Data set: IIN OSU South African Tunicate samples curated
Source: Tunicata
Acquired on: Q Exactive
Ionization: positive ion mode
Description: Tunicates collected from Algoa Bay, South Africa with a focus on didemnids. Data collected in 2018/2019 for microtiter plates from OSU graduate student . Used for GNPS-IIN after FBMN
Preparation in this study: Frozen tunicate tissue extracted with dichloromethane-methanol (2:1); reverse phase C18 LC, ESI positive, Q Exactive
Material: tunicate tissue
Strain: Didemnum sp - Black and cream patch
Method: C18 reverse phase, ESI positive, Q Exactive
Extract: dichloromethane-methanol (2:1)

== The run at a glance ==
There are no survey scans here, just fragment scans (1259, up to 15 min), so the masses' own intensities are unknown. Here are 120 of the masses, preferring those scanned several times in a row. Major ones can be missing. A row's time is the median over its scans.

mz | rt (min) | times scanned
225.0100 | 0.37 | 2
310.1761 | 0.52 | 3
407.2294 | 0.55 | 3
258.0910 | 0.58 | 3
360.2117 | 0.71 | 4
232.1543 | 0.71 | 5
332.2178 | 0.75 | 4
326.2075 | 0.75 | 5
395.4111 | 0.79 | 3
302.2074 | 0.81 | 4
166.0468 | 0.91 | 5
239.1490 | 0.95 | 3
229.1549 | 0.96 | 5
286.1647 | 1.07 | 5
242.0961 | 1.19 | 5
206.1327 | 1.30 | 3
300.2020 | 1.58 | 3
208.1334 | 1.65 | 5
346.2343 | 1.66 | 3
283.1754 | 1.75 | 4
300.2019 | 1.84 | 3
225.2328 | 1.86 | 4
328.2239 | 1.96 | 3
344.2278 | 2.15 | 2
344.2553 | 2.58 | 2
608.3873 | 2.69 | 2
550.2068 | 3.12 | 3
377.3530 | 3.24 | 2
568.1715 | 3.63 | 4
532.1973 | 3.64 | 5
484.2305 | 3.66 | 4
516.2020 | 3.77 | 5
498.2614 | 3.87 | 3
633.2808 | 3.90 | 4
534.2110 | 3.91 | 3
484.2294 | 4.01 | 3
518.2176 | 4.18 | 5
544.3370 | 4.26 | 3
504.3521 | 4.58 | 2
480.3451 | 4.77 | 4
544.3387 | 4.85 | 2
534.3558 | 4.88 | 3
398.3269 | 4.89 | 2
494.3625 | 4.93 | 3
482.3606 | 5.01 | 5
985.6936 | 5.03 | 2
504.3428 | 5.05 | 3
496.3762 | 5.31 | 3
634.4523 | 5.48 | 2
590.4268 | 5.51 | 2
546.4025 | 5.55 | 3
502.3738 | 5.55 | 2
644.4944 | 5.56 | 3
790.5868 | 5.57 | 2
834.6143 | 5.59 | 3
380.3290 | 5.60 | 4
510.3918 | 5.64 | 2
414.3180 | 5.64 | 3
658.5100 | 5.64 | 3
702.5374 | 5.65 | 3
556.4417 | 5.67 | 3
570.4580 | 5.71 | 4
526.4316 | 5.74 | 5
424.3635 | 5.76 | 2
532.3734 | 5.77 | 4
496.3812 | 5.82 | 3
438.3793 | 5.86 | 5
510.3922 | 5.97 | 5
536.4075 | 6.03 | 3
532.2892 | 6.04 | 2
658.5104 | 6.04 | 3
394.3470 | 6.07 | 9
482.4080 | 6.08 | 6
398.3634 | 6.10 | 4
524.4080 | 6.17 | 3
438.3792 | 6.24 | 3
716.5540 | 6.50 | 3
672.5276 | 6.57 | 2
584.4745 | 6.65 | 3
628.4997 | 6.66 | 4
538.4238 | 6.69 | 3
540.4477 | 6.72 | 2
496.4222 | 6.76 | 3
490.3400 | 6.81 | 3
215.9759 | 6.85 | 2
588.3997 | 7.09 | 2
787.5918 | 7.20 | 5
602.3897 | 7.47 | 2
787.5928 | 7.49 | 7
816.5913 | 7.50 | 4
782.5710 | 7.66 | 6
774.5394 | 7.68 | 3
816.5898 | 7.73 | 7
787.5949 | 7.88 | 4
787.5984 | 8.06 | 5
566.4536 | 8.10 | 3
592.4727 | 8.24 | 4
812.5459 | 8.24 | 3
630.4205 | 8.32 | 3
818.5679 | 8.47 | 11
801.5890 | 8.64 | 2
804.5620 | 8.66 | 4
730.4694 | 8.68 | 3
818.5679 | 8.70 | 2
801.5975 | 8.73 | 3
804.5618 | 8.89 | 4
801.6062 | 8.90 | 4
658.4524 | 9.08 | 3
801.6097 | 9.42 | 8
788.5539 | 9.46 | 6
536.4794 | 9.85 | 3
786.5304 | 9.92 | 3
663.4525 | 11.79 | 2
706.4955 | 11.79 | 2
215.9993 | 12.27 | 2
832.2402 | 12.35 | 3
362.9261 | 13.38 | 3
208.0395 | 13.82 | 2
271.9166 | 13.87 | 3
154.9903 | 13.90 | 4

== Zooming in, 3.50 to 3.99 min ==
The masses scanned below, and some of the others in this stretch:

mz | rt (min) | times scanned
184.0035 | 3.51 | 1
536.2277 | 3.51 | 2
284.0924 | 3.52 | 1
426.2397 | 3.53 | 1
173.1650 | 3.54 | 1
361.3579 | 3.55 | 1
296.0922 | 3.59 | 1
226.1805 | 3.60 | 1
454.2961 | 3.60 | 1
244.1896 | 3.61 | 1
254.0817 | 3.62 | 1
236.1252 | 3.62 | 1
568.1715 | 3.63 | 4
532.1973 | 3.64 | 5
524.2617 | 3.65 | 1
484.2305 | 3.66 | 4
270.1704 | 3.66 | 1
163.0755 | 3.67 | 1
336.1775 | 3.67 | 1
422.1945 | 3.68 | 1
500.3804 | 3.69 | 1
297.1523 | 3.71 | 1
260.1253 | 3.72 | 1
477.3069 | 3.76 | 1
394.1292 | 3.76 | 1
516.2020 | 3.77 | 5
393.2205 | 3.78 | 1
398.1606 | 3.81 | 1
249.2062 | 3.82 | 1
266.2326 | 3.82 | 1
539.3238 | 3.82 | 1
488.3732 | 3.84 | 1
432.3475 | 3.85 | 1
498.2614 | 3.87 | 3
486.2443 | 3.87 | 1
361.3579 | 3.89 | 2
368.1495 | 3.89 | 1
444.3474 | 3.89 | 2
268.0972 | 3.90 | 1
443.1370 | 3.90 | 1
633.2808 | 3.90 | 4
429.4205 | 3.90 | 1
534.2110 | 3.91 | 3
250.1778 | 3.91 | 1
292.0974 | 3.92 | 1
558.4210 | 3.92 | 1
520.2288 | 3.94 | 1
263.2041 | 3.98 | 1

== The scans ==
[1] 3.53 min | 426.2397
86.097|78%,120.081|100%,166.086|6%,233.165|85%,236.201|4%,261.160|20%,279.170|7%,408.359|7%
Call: Ion C24H32N3O4+, likely [M+H]+ of C24H31N3O4; structure open. Confidence 0.99.
Possible structures for C24H31N3O4 [M+H]+ (probability): Phe-Leu-Phe, CC(C)CC(NC(=O)C(N)Cc1ccccc1)C(=O)NC(Cc1ccccc1)C(=O)O, p=0.25 | Leu-Phe-Phe, CC(C)CC(N)C(=O)NC(Cc1ccccc1)C(=O)NC(Cc1ccccc1)C(=O)O, p=0.14 | Phe-Phe-Leu, CC(C)CC(NC(=O)C(Cc1ccccc1)NC(=O)C(N)Cc1ccccc1)C(=O)O, p=0.04 | Phe-Ile-Phe, CCC(C)C(NC(=O)C(N)Cc1ccccc1)C(=O)NC(Cc1ccccc1)C(=O)O, p=0.03 | something else, p=0.54
Peak formulas, by exact mass: 86.097: C5H12N+ | 120.081: C8H10N+ | 166.086: C9H12NO2+ | 233.165: C14H21N2O+ | 261.160: C15H21N2O2+ | 279.170: C15H23N2O3+

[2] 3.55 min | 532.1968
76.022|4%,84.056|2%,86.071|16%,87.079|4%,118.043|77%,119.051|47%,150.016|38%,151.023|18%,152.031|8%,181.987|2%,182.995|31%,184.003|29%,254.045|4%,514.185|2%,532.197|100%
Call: Formula candidates: C22H34N3O10S+, score 0.28.

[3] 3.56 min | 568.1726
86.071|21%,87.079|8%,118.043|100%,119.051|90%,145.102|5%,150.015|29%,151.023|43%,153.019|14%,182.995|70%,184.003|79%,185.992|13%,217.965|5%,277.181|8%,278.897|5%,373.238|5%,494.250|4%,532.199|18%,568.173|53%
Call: Formula candidates: C26H31N3NaO8S+, score 0.11.

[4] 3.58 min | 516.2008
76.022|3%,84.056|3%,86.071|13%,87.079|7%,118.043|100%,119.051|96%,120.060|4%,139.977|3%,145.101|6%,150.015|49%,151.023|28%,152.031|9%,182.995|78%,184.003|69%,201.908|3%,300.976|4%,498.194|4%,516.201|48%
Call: Formula candidates: C22H34N3O9S+, score 0.15. Small ions: 145.101 C11H13+.

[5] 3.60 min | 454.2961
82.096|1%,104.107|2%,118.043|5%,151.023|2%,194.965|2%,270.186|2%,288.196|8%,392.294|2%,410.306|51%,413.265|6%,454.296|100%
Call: Ion formula probably C28H40NO4+. Confidence 0.68.
Possible structures for C28H39NO4 [M+H]+ (probability): CC(C)C1=CC2CC3(C=O)C4CCC(C)C4CC2(C2=NOC(C4CCCCC4)C2)C13C(=O)O, p=0.13 | something else, p=0.87
Peak formulas, by exact mass: 104.107: C5H14NO+ | 288.196: C18H26NO2+ | 392.294: C27H38NO+ (loss of CH2O3) | 410.306: C27H40NO2+ (loss of CO2) | 454.296: precursor

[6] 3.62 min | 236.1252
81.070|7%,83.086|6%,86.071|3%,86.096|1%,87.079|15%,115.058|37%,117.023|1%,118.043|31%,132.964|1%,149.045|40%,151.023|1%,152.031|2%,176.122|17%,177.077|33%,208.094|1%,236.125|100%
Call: Small ions: 83.086 C6H11+, 81.070 C6H9+.

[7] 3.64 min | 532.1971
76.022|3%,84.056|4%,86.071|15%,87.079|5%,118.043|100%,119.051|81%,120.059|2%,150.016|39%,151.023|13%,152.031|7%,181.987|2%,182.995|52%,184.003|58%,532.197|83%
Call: Formula candidates: C22H34N3O10S+, score 0.21.

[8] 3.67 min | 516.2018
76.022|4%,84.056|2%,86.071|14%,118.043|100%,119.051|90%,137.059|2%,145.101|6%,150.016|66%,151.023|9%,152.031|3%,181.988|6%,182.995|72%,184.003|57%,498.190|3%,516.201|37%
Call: Formula candidates: C22H34N3O9S+, score 0.17. Small ions: 145.101 C11H13+.

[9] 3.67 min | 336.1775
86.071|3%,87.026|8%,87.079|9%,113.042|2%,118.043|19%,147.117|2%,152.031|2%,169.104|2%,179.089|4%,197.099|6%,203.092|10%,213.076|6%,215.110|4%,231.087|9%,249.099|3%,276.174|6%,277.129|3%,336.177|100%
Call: Formula candidates: C14H30N3O2S2+, score 0.26. Small ions: 147.117 C11H15+.

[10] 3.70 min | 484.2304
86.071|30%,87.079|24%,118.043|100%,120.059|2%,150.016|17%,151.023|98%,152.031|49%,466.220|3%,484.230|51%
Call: Formula candidates: C23H38N3O4S2+, score 0.20.

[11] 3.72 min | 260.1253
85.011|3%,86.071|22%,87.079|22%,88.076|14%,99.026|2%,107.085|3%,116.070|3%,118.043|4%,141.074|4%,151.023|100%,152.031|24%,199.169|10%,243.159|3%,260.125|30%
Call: Formula candidates: C11H22N3S2+, score 0.11. Small ions: 88.076 C4H10NO+.

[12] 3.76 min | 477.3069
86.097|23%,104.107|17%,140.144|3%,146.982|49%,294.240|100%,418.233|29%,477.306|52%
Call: Mass differences fit C3H9N to 418.233. Small ions: 104.107 C5H14NO+, 86.097 C5H12N+. Often a marker: 104.107 (choline), 86.097 (leucine or isoleucine immonium); isomers are possible.

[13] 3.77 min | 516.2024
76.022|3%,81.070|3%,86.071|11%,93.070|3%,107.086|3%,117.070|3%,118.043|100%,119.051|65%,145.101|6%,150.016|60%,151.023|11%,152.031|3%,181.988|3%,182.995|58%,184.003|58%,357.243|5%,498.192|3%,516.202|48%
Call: Formula candidates: C22H34N3O9S+, score 0.09. Small ions: 145.101 C11H13+.

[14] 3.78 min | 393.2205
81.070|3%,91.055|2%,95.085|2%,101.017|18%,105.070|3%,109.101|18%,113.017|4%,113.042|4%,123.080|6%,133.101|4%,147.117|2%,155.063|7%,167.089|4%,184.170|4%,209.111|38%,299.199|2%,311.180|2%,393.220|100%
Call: Ion C21H33N2O3S+, likely [M+H]+ of C21H32N2O3S; structure open. Confidence 0.75.
Peak formulas, by exact mass: 81.070: C6H9+ | 91.055: C7H7+ | 95.085: C7H11+ | 101.017: C3H5N2S+ | 105.070: C8H9+ | 109.101: C8H13+ | 113.017: C4H5N2S+ | 113.042: C6H9S+ | 123.080: C8H11O+ | 133.101: C10H13+ | 147.117: C11H15+ | 155.063: C7H11N2S+ | 167.089: C10H15S+ | 184.170: C11H22NO+ | 209.111: C11H17N2S+ | 299.199: C20H27O2+ (loss of CH6N2OS) | 311.180: C16H27N2O2S+ (loss of C5H6O) | 393.220: precursor

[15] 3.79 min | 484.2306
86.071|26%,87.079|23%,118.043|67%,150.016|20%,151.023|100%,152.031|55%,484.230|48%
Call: Formula candidates: C23H38N3O4S2+, score 0.19.

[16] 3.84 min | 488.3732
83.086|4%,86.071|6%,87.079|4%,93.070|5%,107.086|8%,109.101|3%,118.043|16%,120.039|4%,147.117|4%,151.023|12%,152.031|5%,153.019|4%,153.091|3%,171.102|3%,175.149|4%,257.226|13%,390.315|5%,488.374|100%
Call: Ion formula probably C30H50NO4+. Confidence 0.67.
Peak formulas, by exact mass: 83.086: C6H11+ | 93.070: C7H9+ | 107.086: C8H11+ | 109.101: C8H13+ | 147.117: C11H15+ | 153.019: C7H5O4+ | 153.091: C9H13O2+ | 171.102: C9H15O3+ | 175.149: C13H19+ | 257.226: C19H29+ | 390.315: C28H40N+ | 488.374: precursor

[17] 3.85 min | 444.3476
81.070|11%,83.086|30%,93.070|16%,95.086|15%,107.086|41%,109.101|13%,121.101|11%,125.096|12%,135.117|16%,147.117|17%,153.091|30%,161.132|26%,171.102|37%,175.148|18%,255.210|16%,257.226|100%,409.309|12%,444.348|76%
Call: Ion formula probably C28H46NO3+. Confidence 0.78.
Peak formulas, by exact mass: 81.070: C6H9+ | 83.086: C6H11+ | 93.070: C7H9+ | 95.086: C7H11+ | 107.086: C8H11+ | 109.101: C8H13+ | 121.101: C9H13+ | 125.096: C8H13O+ | 135.117: C10H15+ | 147.117: C11H15+ | 153.091: C9H13O2+ | 161.132: C12H17+ | 171.102: C9H15O3+ | 175.148: C13H19+ | 255.210: C19H27+ | 257.226: C19H29+ | 409.309: C28H41O2+ (loss of H2O + NH3) | 444.348: precursor

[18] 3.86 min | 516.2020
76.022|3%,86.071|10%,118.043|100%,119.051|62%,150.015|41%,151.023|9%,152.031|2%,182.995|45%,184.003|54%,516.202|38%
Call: Formula candidates: C22H34N3O9S+, score 0.14.

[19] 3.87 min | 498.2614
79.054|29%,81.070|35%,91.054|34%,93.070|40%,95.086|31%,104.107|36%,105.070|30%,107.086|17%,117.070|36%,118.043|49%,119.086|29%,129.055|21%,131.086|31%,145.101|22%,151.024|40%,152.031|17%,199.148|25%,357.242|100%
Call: Ion formula probably C25H41NO7P+. Confidence 0.59.
Peak formulas, by exact mass: 79.054: C6H7+ | 81.070: C6H9+ | 91.054: C7H7+ | 93.070: C7H9+ | 95.086: C7H11+ | 104.107: C5H14NO+ | 105.070: C8H9+ | 107.086: C8H11+ | 117.070: C9H9+ | 119.086: C9H11+ | 129.055: C6H9O3+ | 131.086: C10H11+ | 145.101: C11H13+ | 199.148: C15H19+ | 357.242: C23H33O3+

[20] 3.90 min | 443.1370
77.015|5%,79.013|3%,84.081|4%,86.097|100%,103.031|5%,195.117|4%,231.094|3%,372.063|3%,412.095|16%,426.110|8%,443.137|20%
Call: Mass differences fit CH5N to 412.095. Small ions: 86.097 C5H12N+.

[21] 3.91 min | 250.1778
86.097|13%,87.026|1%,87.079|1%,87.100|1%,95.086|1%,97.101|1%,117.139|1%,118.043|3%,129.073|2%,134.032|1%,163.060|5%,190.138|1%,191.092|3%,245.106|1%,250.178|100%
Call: Composition C13H25NNaO2+; not identified further. Another ion of the same compound would help confirm this.

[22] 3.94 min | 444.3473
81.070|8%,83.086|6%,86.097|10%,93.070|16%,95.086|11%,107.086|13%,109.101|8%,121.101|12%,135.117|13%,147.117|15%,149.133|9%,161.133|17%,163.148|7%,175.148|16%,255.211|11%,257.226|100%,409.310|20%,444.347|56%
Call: Ion formula probably C28H46NO3+. A better scan would help confirm this. Confidence 0.75.
Peak formulas, by exact mass: 81.070: C6H9+ | 83.086: C6H11+ | 86.097: C5H12N+ | 93.070: C7H9+ | 95.086: C7H11+ | 107.086: C8H11+ | 109.101: C8H13+ | 121.101: C9H13+ | 135.117: C10H15+ | 147.117: C11H15+ | 149.133: C11H17+ | 161.133: C12H17+ | 163.148: C12H19+ | 175.148: C13H19+ | 255.211: C19H27+ | 257.226: C19H29+ | 409.310: C28H41O2+ (loss of H2O + NH3) | 444.347: precursor

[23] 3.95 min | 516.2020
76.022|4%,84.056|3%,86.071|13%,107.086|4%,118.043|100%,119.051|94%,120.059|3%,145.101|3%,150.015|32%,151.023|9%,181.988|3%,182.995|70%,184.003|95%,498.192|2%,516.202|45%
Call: Formula candidates: C22H34N3O9S+, score 0.16.

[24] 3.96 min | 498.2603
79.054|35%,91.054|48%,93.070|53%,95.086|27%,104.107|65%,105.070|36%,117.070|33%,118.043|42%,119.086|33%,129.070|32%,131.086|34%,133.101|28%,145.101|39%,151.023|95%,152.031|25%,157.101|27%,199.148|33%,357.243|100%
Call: Ion formula probably C25H41NO7P+. Confidence 0.59.
Peak formulas, by exact mass: 79.054: C6H7+ | 91.054: C7H7+ | 93.070: C7H9+ | 95.086: C7H11+ | 104.107: C5H14NO+ | 105.070: C8H9+ | 117.070: C9H9+ | 119.086: C9H11+ | 129.070: C10H9+ | 131.086: C10H11+ | 133.101: C10H13+ | 145.101: C11H13+ | 157.101: C12H13+ | 199.148: C15H19+ | 357.243: C23H33O3+

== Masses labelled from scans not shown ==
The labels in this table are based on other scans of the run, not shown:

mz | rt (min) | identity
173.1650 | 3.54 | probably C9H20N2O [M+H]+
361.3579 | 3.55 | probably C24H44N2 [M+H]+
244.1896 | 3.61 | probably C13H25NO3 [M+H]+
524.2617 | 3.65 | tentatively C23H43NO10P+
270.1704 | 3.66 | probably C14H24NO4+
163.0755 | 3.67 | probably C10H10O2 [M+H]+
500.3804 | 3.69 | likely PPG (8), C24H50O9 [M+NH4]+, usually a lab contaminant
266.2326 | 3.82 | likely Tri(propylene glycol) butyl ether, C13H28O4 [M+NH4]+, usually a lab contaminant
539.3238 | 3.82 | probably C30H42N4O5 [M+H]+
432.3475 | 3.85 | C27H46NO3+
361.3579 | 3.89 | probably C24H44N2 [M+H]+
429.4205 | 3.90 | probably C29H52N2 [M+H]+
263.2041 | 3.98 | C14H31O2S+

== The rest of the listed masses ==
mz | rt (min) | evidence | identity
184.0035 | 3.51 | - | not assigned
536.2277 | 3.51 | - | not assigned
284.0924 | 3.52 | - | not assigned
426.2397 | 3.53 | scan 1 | probably C24H31N3O4 [M+H]+
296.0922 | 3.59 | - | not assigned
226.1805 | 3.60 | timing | probably [M+H-H2O]+ of the molecule that gives 244.1896 (C13H25NO3)
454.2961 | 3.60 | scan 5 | tentatively C28H40NO4+
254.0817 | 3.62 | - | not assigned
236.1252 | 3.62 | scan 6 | not assigned
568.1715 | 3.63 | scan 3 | not assigned
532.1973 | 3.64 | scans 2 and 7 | not assigned
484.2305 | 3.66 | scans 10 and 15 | not assigned
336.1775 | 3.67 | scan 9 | not assigned
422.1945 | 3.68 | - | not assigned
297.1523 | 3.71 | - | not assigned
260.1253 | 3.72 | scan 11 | not assigned
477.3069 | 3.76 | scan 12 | not assigned
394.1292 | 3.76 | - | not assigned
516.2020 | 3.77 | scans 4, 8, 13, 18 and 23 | not assigned
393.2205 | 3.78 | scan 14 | probably C21H32N2O3S [M+H]+
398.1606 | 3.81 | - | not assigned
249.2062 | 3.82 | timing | probably [M+H]+ of the molecule that gives 266.2326 (likely Tri(propylene glycol) butyl ether), usually a lab contaminant
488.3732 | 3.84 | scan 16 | tentatively C30H50NO4+
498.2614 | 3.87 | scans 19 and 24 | tentatively C25H41NO7P+
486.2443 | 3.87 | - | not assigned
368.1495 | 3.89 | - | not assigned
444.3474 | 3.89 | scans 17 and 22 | tentatively C28H46NO3+
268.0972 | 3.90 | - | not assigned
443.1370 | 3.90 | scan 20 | not assigned
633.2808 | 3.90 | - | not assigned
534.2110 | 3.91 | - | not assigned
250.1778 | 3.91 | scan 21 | probably C13H25NNaO2+
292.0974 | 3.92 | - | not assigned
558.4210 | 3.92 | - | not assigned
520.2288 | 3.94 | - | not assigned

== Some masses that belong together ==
- At 3.61 min, 2 masses probably come from one molecule, C13H25NO3: 244.1896 [M+H]+ and 226.1805 [M+H-H2O]+.
- At 3.82 min, 2 masses probably come from one molecule, likely Tri(propylene glycol) butyl ether (C13H28O4), usually a lab contaminant: 266.2326 [M+NH4]+ and 249.2062 [M+H]+.